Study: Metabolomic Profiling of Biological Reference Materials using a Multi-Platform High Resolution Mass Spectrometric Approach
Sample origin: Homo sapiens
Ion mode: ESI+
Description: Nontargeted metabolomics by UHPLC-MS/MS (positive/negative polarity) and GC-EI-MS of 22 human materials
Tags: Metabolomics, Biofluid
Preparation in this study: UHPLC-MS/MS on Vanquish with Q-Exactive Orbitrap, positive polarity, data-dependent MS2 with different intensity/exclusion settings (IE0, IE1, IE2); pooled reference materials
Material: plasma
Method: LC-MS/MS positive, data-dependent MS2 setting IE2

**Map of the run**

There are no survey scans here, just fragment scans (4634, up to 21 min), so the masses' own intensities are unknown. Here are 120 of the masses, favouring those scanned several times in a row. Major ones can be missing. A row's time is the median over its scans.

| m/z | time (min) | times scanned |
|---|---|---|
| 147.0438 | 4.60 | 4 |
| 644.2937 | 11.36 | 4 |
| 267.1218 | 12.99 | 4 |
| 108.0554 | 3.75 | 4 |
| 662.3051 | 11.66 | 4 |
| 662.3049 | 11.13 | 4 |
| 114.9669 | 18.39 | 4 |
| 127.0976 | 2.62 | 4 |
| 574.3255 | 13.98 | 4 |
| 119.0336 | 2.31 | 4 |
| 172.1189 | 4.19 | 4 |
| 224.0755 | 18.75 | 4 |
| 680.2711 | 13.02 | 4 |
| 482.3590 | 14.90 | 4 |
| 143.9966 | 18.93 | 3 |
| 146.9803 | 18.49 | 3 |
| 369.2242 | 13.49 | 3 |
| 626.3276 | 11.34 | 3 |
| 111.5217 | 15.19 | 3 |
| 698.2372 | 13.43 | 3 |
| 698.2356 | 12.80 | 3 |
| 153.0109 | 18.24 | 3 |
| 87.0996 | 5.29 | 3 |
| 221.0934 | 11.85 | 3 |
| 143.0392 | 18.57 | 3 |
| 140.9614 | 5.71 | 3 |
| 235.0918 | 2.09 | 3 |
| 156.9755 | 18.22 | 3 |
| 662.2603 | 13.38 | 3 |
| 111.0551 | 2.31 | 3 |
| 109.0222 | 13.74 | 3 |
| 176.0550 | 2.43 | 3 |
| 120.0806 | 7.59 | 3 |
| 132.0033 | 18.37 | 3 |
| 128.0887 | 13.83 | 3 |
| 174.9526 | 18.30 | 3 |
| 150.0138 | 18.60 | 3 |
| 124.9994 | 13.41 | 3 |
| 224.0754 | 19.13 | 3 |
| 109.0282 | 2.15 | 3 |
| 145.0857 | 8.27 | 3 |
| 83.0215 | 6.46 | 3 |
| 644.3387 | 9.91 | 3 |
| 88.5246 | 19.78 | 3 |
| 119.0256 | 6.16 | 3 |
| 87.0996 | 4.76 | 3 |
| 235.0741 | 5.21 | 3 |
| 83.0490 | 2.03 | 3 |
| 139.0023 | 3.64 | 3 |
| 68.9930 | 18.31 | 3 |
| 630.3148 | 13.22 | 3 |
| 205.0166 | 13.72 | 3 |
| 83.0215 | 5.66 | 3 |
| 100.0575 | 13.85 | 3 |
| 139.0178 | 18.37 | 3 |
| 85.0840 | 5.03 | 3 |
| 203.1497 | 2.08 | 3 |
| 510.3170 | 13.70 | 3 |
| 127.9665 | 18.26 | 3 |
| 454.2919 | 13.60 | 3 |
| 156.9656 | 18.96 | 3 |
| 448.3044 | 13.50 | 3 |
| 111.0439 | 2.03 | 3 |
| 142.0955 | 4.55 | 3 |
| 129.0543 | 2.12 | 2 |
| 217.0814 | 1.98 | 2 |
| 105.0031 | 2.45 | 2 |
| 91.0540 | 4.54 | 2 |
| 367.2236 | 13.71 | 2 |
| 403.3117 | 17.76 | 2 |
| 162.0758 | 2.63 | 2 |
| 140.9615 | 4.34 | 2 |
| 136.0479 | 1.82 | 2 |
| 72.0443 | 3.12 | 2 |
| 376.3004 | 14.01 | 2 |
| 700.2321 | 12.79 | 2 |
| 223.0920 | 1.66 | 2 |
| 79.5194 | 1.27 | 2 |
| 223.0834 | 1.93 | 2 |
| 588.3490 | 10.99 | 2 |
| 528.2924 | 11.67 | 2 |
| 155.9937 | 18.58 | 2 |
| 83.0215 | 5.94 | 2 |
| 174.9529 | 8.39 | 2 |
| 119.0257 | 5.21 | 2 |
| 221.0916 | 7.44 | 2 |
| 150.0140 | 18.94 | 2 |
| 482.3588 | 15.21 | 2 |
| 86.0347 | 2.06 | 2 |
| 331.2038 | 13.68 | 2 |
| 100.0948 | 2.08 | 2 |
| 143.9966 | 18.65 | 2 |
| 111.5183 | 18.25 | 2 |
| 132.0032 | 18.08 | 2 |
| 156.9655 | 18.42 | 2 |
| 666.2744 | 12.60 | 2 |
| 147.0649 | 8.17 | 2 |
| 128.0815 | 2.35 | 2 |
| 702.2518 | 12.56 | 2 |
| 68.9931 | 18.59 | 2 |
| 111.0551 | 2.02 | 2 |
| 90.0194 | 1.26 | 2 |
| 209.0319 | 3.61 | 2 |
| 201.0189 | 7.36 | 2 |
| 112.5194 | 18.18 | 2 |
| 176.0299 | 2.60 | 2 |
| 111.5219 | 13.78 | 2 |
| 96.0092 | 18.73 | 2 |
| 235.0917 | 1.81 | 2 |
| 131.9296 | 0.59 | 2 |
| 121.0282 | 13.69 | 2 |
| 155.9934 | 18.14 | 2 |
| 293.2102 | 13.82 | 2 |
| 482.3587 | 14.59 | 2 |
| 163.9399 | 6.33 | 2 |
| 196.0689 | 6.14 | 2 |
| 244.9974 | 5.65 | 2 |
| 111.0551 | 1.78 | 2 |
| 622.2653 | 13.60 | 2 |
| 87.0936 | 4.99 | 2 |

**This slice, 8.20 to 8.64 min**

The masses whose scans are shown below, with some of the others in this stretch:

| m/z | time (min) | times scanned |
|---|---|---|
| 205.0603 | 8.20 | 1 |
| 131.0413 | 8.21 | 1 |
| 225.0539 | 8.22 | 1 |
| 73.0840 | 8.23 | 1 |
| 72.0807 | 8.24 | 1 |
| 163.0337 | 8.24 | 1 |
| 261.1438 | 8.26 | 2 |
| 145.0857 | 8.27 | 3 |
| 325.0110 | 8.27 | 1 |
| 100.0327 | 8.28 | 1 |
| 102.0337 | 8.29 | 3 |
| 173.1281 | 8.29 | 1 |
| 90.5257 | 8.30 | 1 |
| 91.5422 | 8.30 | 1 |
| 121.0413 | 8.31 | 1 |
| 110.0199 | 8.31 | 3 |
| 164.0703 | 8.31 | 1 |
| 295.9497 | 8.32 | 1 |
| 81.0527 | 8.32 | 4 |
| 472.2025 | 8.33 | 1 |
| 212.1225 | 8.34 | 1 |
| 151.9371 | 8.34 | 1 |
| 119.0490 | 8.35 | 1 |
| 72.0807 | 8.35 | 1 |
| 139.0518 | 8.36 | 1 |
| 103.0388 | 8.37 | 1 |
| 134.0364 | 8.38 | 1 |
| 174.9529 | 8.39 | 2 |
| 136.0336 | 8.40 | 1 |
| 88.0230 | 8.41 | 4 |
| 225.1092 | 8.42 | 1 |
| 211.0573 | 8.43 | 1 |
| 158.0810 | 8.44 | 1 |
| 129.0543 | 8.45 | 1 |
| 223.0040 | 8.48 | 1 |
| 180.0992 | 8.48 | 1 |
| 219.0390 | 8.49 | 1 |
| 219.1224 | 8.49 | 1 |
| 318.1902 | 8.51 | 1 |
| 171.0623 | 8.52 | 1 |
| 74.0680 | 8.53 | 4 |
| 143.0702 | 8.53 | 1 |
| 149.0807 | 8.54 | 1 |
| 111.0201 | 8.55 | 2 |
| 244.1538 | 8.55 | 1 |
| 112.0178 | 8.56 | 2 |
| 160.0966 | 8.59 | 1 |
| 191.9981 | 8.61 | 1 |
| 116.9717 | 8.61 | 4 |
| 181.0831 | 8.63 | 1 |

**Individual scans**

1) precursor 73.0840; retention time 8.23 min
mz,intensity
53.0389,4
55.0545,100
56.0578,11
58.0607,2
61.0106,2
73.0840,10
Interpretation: Ion formula C4H10N+; adduct and structure open. The selected precursor is its M+1 isotope peak.

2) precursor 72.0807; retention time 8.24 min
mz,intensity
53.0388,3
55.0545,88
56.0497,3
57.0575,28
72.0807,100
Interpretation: Ion formula C4H10N+; adduct and structure open.

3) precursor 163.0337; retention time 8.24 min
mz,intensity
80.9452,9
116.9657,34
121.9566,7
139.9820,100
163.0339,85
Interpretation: Reads as inorganic or metal-containing ion.

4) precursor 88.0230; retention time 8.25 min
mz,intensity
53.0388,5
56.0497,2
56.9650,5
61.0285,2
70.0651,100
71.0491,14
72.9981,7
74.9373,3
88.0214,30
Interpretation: Not annotated.

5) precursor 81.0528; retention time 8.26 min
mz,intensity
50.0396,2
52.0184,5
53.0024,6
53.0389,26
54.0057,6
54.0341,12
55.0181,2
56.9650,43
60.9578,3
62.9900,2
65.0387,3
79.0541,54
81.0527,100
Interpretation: No confident match or formula.

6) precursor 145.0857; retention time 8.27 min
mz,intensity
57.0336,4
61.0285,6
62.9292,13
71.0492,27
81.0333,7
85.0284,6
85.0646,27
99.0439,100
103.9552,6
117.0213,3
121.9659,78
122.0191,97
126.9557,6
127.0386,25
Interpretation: Assigned product ions: 99.0439 C5H7O2+, 85.0646 C5H9O+, 85.0284 C4H5O2+, 81.0333 C5H5O+, 71.0492 C4H7O+, 61.0285 C2H5O2+. Ion C7H13O3+, likely [M+H]+ of C7H12O3; structure open. Much of the strong signal is not assigned to this ion.

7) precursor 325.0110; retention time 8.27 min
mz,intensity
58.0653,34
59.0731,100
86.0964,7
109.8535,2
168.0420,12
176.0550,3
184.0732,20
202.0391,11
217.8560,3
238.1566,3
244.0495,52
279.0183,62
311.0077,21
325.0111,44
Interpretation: Low-mass fragments fit 86.0964 C5H12N+, 58.0653 C3H8N+.

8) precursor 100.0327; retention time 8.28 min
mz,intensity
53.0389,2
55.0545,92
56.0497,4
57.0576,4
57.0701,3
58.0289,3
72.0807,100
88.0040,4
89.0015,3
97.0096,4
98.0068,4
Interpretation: Low-mass fragments fit 55.0545 C4H7+.

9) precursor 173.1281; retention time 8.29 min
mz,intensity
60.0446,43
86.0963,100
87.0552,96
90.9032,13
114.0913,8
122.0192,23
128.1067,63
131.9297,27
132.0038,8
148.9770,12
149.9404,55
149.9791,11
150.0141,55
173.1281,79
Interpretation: Tentative composition C8H17N2O2+. May be an in-source fragment.

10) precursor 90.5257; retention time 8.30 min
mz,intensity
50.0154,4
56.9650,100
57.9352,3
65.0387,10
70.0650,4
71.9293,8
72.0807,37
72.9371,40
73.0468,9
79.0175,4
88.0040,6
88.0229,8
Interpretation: No annotation.

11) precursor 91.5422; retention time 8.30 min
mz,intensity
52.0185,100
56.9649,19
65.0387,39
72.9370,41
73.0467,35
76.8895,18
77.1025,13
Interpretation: Unknown.

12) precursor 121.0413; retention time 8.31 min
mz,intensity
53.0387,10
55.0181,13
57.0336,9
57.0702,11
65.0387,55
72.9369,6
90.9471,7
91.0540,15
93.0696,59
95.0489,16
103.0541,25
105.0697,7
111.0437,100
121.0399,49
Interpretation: Tentative composition C5H10ClO+. A better scan would help confirm this.

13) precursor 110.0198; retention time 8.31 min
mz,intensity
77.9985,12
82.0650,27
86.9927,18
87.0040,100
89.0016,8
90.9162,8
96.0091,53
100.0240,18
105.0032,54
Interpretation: Reads as inorganic or metal-containing ion. A better scan would help confirm this.

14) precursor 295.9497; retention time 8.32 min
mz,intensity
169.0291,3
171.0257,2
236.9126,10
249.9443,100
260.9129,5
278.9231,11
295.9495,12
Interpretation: Losses from the precursor: NH3 to 278.9231, CH2O2 to 249.9443.

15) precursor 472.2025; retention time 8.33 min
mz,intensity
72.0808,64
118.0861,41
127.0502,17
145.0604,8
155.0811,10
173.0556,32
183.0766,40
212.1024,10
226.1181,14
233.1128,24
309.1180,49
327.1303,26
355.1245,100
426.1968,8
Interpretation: Assigned product ions: 355.1245 C14H19N4O7+, 72.0808 C4H10N+. Ion C19H30N5O9+, likely [M+H]+ of C19H29N5O9; structure open.
Chance of each structure for C19H29N5O9 [M+H]+:
0.12 CC(NC(=O)C1CCC(=O)N1)C(=O)NCC(=O)NC(CC(=O)O)C(=O)NC(C(=O)O)C(C)C (in silico)
0.88 none of these

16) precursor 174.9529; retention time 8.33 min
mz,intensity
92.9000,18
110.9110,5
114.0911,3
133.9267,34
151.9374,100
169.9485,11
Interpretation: Reads as inorganic or metal-containing ion.

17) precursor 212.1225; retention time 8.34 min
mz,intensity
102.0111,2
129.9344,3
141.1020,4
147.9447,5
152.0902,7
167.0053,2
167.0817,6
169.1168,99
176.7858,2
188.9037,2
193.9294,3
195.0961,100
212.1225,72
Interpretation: Losses from the precursor: NH3 to 195.0961, HNCO to 169.1168.

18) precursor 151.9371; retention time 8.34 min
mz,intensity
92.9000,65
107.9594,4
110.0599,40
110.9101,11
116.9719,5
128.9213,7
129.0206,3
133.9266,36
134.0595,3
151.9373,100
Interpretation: Reads as inorganic or metal-containing ion.

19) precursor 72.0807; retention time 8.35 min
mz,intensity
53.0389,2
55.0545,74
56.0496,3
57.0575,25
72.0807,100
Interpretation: Assigned ions: 56.0496 C3H6N+, 55.0545 C4H7+. Ion C4H10N+, likely [M+H]+ of C4H9N; structure open.
Chance of each structure:
0.38 Pyrrolidine, C1CCNC1 as [M+H]+
0.05 1-amino-2-methylpropan-2-ol, CC(C)(O)CN as [M+H-H2O]+
0.57 none of these

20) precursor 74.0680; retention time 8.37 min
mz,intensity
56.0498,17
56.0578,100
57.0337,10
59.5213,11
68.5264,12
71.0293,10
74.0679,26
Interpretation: Ion formula C4H9O+; adduct and structure open. The selected precursor is its M+1 isotope peak.

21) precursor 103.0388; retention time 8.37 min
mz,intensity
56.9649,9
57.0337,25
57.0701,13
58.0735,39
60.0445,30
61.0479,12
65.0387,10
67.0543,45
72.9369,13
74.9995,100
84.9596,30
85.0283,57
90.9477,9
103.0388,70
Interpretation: Peaks explained: 85.0283 C4H5O2+, 57.0337 C3H5O+. Ion C4H7O3+, likely [M+H]+ of C4H6O3; structure open.

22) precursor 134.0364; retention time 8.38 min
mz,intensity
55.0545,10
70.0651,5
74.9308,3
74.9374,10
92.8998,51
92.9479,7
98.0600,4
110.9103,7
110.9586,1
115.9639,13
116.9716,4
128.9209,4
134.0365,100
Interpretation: Tentative composition C6H9KN+. Another ion of the same compound would help confirm this.

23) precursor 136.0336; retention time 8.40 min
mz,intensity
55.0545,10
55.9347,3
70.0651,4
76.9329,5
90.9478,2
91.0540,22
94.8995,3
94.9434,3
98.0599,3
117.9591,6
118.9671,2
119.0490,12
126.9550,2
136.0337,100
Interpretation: Low-mass fragments fit 91.0540 C7H7+. Possible markers: 91.0540 (benzyl or tropylium).

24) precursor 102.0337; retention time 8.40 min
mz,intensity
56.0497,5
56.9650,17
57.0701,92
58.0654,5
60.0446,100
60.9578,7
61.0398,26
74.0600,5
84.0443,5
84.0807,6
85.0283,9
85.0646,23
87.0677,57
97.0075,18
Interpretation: Tentative composition C7H4N+. Another ion of the same compound would help confirm this.

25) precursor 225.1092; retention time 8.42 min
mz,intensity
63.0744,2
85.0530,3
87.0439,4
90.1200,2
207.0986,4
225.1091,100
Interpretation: Assigned ions: 207.0986 C10H16NaO3+, 87.0439 C4H7O2+. Tentative composition C10H18NaO4+.

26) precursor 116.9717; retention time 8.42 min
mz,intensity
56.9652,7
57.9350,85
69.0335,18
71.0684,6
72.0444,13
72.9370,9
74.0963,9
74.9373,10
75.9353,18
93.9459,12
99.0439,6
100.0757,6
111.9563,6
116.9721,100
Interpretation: Reads as inorganic or metal-containing ion.

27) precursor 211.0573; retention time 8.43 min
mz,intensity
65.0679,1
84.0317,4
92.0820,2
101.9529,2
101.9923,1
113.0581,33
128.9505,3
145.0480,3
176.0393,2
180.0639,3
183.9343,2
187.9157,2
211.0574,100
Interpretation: Ion formula C8H12NaO5+; adduct and structure open. Another ion of the same compound would help confirm this.

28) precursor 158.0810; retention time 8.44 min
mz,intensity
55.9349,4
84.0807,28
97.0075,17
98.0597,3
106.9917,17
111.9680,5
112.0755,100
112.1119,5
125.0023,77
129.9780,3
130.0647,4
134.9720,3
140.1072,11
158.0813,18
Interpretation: Peaks explained: 112.0755 C6H10NO+, 84.0807 C5H10N+. Ion C7H12NO3+, likely [M+H]+ of C7H11NO3; structure open.

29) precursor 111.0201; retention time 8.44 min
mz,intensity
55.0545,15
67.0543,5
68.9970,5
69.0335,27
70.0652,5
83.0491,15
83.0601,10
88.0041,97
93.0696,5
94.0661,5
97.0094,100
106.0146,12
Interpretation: Unassigned.

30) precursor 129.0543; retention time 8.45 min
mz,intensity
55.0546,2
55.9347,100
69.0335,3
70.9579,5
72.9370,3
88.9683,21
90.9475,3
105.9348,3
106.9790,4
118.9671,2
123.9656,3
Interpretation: Tentative composition C6H9O3+. Much of the strong signal is not assigned to this ion.

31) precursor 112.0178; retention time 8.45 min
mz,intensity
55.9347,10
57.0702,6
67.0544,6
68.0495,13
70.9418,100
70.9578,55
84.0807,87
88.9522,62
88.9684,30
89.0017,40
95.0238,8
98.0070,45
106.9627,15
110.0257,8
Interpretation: Reads as inorganic or metal-containing ion.

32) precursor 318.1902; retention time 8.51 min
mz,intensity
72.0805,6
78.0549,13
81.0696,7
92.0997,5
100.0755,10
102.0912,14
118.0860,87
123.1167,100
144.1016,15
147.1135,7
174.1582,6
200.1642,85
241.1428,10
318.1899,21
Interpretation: Assigned ions: 200.1642 C11H22NO2+, 144.1016 C7H14NO2+, 123.1167 C9H15+, 118.0860 C5H12NO2+. Ion formula C15H28NO6+; adduct and structure open.

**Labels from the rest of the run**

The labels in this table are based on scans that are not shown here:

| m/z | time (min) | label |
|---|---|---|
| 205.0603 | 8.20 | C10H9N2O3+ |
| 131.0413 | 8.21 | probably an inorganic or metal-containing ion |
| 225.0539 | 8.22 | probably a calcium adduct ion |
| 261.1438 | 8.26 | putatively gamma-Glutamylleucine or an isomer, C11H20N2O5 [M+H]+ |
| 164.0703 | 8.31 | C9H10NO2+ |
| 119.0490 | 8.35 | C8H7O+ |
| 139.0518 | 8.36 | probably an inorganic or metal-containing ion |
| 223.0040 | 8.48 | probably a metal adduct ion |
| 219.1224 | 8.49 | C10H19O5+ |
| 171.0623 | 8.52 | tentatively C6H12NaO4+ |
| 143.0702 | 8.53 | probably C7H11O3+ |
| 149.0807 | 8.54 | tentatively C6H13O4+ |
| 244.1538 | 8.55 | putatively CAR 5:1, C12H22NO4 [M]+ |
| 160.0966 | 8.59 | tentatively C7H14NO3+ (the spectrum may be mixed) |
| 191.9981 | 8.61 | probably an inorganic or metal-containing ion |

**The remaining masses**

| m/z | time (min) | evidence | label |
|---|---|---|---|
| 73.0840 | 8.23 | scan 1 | perhaps an isotope peak of C4H10N+ |
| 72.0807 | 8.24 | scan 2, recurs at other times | C4H10N+ (perhaps background, or a peak's tail) |
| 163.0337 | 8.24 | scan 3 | probably an inorganic or metal-containing ion |
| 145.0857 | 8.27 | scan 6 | probably C7H12O3 [M+H]+ (the spectrum may be mixed) |
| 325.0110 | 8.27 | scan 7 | unknown |
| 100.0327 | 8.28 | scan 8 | unknown |
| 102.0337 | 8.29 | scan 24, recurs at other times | tentatively C7H4N+ (perhaps background, or a peak's tail) |
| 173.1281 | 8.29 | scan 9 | tentatively C8H17N2O2+ |
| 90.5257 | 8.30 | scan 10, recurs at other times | unknown (perhaps background, or a peak's tail) |
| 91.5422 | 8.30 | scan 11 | unknown |
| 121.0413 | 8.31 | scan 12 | tentatively C5H10ClO+ |
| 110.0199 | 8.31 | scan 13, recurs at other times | probably an inorganic or metal-containing ion (perhaps background, or a peak's tail) |
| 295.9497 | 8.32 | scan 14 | unknown |
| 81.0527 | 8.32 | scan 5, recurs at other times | unknown (perhaps background, or a peak's tail) |
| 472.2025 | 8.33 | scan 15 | probably C19H29N5O9 [M+H]+ |
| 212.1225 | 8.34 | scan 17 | unknown |
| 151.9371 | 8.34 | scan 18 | probably an inorganic or metal-containing ion |
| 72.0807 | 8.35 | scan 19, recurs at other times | probably C4H9N [M+H]+ (perhaps background, or a peak's tail) |
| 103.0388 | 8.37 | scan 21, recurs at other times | probably C4H6O3 [M+H]+ (perhaps background, or a peak's tail) |
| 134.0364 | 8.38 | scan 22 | tentatively C6H9KN+ |
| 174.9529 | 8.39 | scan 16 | probably an inorganic or metal-containing ion |
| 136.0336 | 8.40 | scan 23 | unknown |
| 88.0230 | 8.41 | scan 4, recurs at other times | unknown (perhaps background, or a peak's tail) |
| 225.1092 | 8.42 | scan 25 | tentatively C10H18NaO4+ |
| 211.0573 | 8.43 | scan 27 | probably C8H12NaO5+ |
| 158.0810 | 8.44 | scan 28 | probably C7H11NO3 [M+H]+ |
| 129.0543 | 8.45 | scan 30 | tentatively C6H9O3+ (the spectrum may be mixed) |
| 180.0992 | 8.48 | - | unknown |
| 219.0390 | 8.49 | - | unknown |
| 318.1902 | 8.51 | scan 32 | C15H28NO6+ |
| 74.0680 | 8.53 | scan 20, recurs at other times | perhaps an isotope peak of C4H9O+ (perhaps background, or a peak's tail) |
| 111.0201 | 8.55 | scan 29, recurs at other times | unknown (perhaps background, or a peak's tail) |
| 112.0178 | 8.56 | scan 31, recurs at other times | probably an inorganic or metal-containing ion (perhaps background, or a peak's tail) |
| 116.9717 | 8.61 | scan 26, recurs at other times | probably an inorganic or metal-containing ion (perhaps background, or a peak's tail) |
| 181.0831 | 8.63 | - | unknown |